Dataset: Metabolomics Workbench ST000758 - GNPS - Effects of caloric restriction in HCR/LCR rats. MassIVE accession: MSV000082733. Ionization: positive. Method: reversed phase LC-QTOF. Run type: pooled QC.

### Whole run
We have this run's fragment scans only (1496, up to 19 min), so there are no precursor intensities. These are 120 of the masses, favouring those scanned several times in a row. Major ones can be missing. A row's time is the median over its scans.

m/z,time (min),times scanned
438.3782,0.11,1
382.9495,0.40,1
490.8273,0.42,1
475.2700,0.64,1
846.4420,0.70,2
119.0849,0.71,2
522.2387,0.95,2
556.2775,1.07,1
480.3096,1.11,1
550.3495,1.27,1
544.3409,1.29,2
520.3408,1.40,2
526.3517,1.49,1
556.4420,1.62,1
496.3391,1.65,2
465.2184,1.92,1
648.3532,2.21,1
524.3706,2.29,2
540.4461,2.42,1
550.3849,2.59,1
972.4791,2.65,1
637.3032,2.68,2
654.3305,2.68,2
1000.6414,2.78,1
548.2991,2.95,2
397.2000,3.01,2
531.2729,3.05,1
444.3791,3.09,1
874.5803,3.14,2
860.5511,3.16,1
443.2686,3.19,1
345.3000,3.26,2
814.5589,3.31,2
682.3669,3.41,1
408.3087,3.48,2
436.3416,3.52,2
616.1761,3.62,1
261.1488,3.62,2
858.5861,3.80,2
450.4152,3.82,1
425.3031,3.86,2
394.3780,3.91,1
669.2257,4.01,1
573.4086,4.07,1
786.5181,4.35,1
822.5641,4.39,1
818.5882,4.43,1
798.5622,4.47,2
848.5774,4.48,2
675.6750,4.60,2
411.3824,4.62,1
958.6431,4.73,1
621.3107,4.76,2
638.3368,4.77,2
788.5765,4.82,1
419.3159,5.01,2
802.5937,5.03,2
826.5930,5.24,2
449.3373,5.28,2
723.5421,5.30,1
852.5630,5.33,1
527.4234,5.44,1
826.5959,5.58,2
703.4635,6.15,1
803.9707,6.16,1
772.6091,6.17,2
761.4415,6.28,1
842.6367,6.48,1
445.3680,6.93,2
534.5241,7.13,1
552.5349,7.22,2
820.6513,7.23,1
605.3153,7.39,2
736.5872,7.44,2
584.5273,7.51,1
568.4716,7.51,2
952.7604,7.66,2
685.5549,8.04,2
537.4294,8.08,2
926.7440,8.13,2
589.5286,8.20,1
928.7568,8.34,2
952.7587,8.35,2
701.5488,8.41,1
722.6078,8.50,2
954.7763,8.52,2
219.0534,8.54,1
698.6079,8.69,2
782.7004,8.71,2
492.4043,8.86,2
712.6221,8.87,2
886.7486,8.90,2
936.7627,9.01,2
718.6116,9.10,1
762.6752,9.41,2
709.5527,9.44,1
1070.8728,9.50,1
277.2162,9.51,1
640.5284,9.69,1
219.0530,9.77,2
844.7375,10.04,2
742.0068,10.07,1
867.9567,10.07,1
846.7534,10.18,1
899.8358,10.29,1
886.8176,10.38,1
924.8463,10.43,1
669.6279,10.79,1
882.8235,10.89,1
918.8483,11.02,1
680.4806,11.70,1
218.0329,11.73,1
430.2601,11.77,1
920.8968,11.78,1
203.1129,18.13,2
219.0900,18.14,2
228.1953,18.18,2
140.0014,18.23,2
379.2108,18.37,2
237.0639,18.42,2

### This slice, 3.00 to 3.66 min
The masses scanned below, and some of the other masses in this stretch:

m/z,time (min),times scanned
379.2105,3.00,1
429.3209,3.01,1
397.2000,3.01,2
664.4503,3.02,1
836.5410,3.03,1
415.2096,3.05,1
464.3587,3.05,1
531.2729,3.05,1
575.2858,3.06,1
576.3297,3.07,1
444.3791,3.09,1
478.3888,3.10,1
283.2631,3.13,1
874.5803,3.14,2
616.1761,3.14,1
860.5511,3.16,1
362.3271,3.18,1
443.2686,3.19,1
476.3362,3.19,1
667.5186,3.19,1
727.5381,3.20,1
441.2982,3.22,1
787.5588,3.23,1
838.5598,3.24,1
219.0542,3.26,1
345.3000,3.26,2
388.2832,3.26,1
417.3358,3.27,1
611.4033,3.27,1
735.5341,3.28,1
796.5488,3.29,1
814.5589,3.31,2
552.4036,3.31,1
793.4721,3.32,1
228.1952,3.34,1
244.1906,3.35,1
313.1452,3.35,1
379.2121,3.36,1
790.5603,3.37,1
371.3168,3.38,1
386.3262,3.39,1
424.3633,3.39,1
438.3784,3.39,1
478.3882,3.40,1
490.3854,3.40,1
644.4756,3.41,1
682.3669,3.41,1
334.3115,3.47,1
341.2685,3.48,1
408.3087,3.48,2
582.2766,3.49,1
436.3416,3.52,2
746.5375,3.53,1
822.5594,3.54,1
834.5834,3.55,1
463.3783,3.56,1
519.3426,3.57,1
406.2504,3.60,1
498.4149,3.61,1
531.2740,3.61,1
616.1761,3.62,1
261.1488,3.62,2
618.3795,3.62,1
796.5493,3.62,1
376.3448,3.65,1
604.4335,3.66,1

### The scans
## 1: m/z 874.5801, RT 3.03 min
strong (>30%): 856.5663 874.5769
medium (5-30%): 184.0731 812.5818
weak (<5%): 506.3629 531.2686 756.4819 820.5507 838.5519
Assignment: Best ion formula, uncertain: C46H85NO12P+.

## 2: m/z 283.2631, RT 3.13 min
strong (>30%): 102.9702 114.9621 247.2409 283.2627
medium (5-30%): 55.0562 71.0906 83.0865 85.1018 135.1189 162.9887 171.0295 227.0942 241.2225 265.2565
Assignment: Best ion formula, uncertain: C18H35O2+.

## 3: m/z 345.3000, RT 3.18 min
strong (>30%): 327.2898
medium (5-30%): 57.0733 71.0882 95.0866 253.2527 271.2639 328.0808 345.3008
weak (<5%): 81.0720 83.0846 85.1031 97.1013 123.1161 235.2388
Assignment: A weak lead: MG 17:0, C20H40O4, [M+H]+.
Peaks:
  m/z 345.3008 precursor
  m/z 327.2898 C20H39O3+ loss of H2O
  m/z 271.2639 C17H35O2+ loss of C3H6O2
  m/z 253.2527 C17H33O+ loss of C3H8O3
  m/z 95.0866 C7H11+

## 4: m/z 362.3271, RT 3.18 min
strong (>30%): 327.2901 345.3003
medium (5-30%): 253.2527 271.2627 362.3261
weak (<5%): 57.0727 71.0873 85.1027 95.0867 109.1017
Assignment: Comes out with scan 3, and the two masses fit one molecule, C20H40O4, as [M+H]+ there and [M+NH4]+ here. Probably MG 17:0, C20H40O4, as [M+NH4]+.
Peaks:
  m/z 362.3261 precursor
  m/z 345.3003 C20H41O4+ loss of NH3
  m/z 327.2901 C20H39O3+ loss of H2O + NH3
  m/z 271.2627 C17H35O2+ loss of C3H9NO2
  m/z 253.2527 C17H33O+

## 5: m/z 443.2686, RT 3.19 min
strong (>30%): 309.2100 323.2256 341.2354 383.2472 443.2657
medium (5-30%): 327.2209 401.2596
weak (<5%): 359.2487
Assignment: Precursor loses C2H4O2 to 383.2472. Formula candidates: C29H35N2O2+ 0.47. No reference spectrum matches.

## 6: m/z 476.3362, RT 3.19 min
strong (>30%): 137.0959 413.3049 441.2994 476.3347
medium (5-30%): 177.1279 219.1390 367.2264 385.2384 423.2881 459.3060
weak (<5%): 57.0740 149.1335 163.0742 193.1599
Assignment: C28H46NO5+; most likely C28H42O5 as [M+NH4]+. No structure assigned.
Peaks:
  m/z 476.3347 precursor
  m/z 441.2994 C28H41O4+ loss of H2O + NH3
  m/z 423.2881 C28H39O3+ loss of 2 H2O + NH3
  m/z 413.3049 C27H41O3+ loss of CH5NO2
  m/z 219.1390 C14H19O2+
  m/z 193.1599 C13H21O+
  m/z 177.1279 C12H17O+
  m/z 137.0959 C9H13O+

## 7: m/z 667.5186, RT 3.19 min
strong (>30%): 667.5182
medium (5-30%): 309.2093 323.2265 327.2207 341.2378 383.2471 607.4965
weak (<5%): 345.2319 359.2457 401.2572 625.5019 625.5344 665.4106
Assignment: Formula candidates: C45H67N2O2+ 0.11. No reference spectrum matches.

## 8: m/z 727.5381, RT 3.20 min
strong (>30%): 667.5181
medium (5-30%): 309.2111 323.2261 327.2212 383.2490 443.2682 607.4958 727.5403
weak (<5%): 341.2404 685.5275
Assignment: Precursor loses C2H4O2 to 667.5181. Formula candidates: C40H76N2O7P+ 0.27. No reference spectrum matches.

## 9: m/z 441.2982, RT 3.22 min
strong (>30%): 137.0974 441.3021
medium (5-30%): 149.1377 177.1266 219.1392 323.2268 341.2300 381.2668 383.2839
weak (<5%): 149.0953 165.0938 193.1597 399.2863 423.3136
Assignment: Elutes with scan 6, and together they fit one molecule, C28H42O5, as [M+NH4]+ there and [M+H-H2O]+ here. From this scan alone: Low-mass fragments fit 137.0974 C9H13O+. Formula: undetermined. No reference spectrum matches.

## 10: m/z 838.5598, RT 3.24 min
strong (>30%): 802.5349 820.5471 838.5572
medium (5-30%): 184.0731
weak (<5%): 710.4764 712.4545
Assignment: Best ion formula, uncertain: C46H81NO10P+.
Peaks:
  m/z 838.5572 precursor
  m/z 820.5471 C46H79NO9P+ loss of H2O
  m/z 184.0731 C5H15NO4P+

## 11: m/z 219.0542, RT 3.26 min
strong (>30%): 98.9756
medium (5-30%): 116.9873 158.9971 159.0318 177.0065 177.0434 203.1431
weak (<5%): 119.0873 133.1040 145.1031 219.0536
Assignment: Reads as metal adduct ion.

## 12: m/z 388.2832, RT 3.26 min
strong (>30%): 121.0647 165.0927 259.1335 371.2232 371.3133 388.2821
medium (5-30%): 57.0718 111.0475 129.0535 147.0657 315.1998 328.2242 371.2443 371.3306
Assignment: Formula: undetermined. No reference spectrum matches.

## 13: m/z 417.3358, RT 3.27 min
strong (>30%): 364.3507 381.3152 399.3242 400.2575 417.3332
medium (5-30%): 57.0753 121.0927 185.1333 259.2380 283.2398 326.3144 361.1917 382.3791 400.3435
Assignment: Best ion formula, uncertain: C27H45O3+.

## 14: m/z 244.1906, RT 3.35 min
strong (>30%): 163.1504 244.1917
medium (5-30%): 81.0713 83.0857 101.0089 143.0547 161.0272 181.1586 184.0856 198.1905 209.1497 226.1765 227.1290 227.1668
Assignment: The ion is C13H26NO3+.

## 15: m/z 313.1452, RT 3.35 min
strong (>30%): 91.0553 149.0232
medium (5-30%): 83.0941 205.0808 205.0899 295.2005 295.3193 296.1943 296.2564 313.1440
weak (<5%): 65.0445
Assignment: Tentatively Benzyl butyl phthalate, CCCCOC(=O)c1ccccc1C(=O)OCc1ccccc1 or a related isomer (C19H20O4, [M+H]+). This scan alone may not settle the call.
Peaks:
  m/z 313.1440 precursor
  m/z 149.0232 C8H5O3+ loss of C11H16O
  m/z 91.0553 C7H7+

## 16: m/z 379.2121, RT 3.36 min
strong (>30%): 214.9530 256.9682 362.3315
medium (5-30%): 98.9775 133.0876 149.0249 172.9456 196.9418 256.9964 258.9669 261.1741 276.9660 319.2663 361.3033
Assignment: Best ion formula, uncertain: C21H31O6+. This scan alone may not settle the call. Much of the strong signal is not assigned to this ion.

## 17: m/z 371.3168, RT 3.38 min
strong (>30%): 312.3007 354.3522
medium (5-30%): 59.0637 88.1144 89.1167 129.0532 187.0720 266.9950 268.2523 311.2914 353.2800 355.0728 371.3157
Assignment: Best ion formula, uncertain: C22H43O4+. This scan alone may not settle the call.

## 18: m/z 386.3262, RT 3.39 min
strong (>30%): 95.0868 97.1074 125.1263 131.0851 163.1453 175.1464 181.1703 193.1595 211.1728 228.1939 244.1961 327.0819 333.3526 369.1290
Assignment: Best ion formula, uncertain: C22H44NO4+.

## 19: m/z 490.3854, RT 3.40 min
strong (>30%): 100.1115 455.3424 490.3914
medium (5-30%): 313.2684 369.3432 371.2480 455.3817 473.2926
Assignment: Best ion formula, uncertain: C30H52NO4+. This scan alone may not settle the call.

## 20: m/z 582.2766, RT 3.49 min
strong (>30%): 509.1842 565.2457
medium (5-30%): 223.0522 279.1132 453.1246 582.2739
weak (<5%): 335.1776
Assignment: Best ion formula, uncertain: C29H46NO7P2+.
Peaks:
  m/z 582.2739 precursor
  m/z 565.2457 C29H43O7P2+ loss of NH3
  m/z 509.1842 C25H35O7P2+ loss of C4H11N
  m/z 453.1246 C21H27O7P2+ loss of C8H19N
  m/z 279.1132 C8H25O6P2+
  m/z 223.0522 C11H12O3P+

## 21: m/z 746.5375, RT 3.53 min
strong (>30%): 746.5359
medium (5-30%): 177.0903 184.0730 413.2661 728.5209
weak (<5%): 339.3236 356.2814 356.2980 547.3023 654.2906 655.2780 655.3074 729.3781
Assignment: A weak lead: PC 32:2;O, C40H76NO9P, [M+H]+. This scan alone may not settle the call.
Peaks:
  m/z 746.5359 precursor
  m/z 728.5209 C40H75NO8P+ loss of H2O
  m/z 547.3023 C27H48O9P+ loss of C13H29N
  m/z 413.2661 C19H42O7P+
  m/z 356.2980 C24H38NO+
  m/z 356.2814 C20H38NO4+
  m/z 184.0730 C5H15NO4P+
  m/z 177.0903 C11H13O2+

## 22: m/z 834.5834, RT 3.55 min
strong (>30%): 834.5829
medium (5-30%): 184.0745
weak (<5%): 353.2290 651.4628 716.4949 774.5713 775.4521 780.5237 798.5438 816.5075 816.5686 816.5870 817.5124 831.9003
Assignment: Best ion formula, uncertain: C44H85NO11P+.
Peaks:
  m/z 834.5829 precursor
  m/z 798.5438 C44H79O10P+•
  m/z 651.4628 C34H68O9P+ loss of C10H17NO2
  m/z 353.2290 C27H29+
  m/z 184.0745 C5H15NO4P+

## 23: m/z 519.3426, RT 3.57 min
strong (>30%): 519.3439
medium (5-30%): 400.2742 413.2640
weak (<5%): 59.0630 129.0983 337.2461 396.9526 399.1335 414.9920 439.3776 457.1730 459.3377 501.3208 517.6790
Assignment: Best ion formula, uncertain: C29H52KO5+. Another ion of the same compound would help confirm this.

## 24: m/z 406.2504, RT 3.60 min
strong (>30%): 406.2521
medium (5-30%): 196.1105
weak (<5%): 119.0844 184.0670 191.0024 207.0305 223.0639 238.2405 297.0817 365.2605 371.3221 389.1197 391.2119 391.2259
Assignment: Best ion formula, uncertain: C30H32N+. This scan alone may not settle the call.

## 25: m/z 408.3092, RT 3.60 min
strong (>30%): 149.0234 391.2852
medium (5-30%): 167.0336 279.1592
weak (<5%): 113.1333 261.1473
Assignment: C24H42NO4+; most likely C24H38O4 as [M+NH4]+. No structure assigned.
Peaks:
  m/z 391.2852 C24H39O4+ loss of NH3
  m/z 279.1592 C16H23O4+ loss of C8H19N
  m/z 167.0336 C8H7O4+
  m/z 149.0234 C8H5O3+

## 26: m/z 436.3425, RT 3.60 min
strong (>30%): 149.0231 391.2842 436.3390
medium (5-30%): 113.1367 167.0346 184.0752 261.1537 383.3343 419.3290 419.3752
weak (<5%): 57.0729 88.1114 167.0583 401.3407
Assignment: Precursor loses C2H7N to 391.2842. Low-mass fragments fit 88.1114 C5H14N+. Formula: undetermined. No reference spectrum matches.

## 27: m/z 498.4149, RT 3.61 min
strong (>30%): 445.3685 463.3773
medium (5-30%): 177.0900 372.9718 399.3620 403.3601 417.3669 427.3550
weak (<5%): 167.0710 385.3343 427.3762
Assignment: Precursor loses H2O + NH3 to 463.3773. Formula candidates: C29H56NO5+ 0.57. Assuming C29H56NO5+: assigned ions: 463.3773 C29H51O4+, 445.3685 C29H49O3+, 403.3601 C27H47O2+, 399.3620 C28H47O+, 167.0710 C9H11O3+. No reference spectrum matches.

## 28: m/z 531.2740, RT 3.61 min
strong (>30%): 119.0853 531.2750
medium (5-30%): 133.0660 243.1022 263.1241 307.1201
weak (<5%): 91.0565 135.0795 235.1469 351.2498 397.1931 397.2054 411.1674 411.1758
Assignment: Best ion formula, uncertain: C33H39O6+. Another ion of the same compound would help confirm this.
Peaks:
  m/z 531.2750 precursor
  m/z 307.1201 C16H19O6+
  m/z 243.1022 C15H15O3+
  m/z 133.0660 C9H9O+
  m/z 119.0853 C9H11+

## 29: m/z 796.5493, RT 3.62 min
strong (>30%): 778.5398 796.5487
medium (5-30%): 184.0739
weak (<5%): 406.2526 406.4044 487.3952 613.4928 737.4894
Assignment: C44H79NO9P+; most likely C44H78NO9P as [M+H]+. No structure assigned. Likely class: Glycerophospholipids.
Peaks:
  m/z 796.5487 precursor
  m/z 778.5398 C44H77NO8P+ loss of H2O
  m/z 184.0739 C5H15NO4P+

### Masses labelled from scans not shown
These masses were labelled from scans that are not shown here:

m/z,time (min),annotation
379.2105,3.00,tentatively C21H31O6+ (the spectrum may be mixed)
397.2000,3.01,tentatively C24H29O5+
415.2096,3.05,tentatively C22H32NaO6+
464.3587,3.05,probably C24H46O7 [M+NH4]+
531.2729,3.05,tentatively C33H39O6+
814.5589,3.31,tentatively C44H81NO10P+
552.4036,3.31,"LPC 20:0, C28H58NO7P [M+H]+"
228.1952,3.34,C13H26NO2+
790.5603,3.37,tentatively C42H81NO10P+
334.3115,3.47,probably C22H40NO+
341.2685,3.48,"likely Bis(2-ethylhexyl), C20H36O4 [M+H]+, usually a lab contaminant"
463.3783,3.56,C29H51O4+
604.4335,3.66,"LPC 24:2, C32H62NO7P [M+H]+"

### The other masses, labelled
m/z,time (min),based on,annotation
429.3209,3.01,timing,probably [M+H-H2O]+ of the molecule that gives 464.3587 (C24H46O7)
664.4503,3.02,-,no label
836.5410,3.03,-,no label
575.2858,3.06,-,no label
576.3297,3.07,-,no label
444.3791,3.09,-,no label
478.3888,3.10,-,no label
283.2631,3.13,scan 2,tentatively C18H35O2+
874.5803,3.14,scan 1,tentatively C46H85NO12P+
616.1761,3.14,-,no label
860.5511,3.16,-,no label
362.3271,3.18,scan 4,"likely MG 17:0, C20H40O4 [M+NH4]+"
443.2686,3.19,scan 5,no label
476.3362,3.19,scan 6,probably C28H42O5 [M+NH4]+
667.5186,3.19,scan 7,no label
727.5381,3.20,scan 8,no label
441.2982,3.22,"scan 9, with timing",probably [M+H-H2O]+ of the molecule that gives 476.3362 (C28H42O5)
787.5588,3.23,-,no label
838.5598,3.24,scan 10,tentatively C46H81NO10P+
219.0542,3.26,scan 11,probably a metal adduct ion
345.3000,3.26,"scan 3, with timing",probably [M+H]+ of the molecule that gives 362.3271 (likely MG 17:0)
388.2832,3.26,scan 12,no label
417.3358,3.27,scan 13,tentatively C27H45O3+
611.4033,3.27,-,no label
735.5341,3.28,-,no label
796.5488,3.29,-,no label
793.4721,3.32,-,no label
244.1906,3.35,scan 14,probably C13H26NO3+
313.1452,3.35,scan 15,"tentatively Benzyl butyl phthalate or an isomer, C19H20O4 [M+H]+, usually a lab contaminant"
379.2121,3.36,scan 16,tentatively C21H31O6+ (the spectrum may be mixed)
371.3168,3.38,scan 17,tentatively C22H43O4+
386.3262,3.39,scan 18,tentatively C22H44NO4+
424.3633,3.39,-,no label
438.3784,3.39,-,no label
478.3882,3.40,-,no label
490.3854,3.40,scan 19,tentatively C30H52NO4+
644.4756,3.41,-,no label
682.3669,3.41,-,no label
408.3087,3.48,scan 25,probably C24H38O4 [M+NH4]+
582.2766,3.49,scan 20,tentatively C29H46NO7P2+
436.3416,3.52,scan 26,no label
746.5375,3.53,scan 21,"tentatively PC 32:2;O, C40H76NO9P [M+H]+"
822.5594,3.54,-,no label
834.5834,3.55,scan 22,tentatively C44H85NO11P+
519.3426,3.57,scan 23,tentatively C29H52KO5+
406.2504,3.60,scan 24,tentatively C30H32N+
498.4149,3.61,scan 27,no label
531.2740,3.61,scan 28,tentatively C33H39O6+
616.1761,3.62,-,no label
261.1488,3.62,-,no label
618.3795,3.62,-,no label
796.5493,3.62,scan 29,probably C44H78NO9P [M+H]+
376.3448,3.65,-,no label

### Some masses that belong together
- At 3.05 min, 2 masses probably come from one molecule, C24H46O7: 464.3587 [M+NH4]+ and 429.3209 [M+H-H2O]+.
- At 3.18 min, 2 masses probably come from one molecule, likely MG 17:0 (C20H40O4): 362.3271 [M+NH4]+ and 345.3000 [M+H]+.
- At 3.19 min, 2 masses probably come from one molecule, C28H42O5: 476.3362 [M+NH4]+ and 441.2982 [M+H-H2O]+.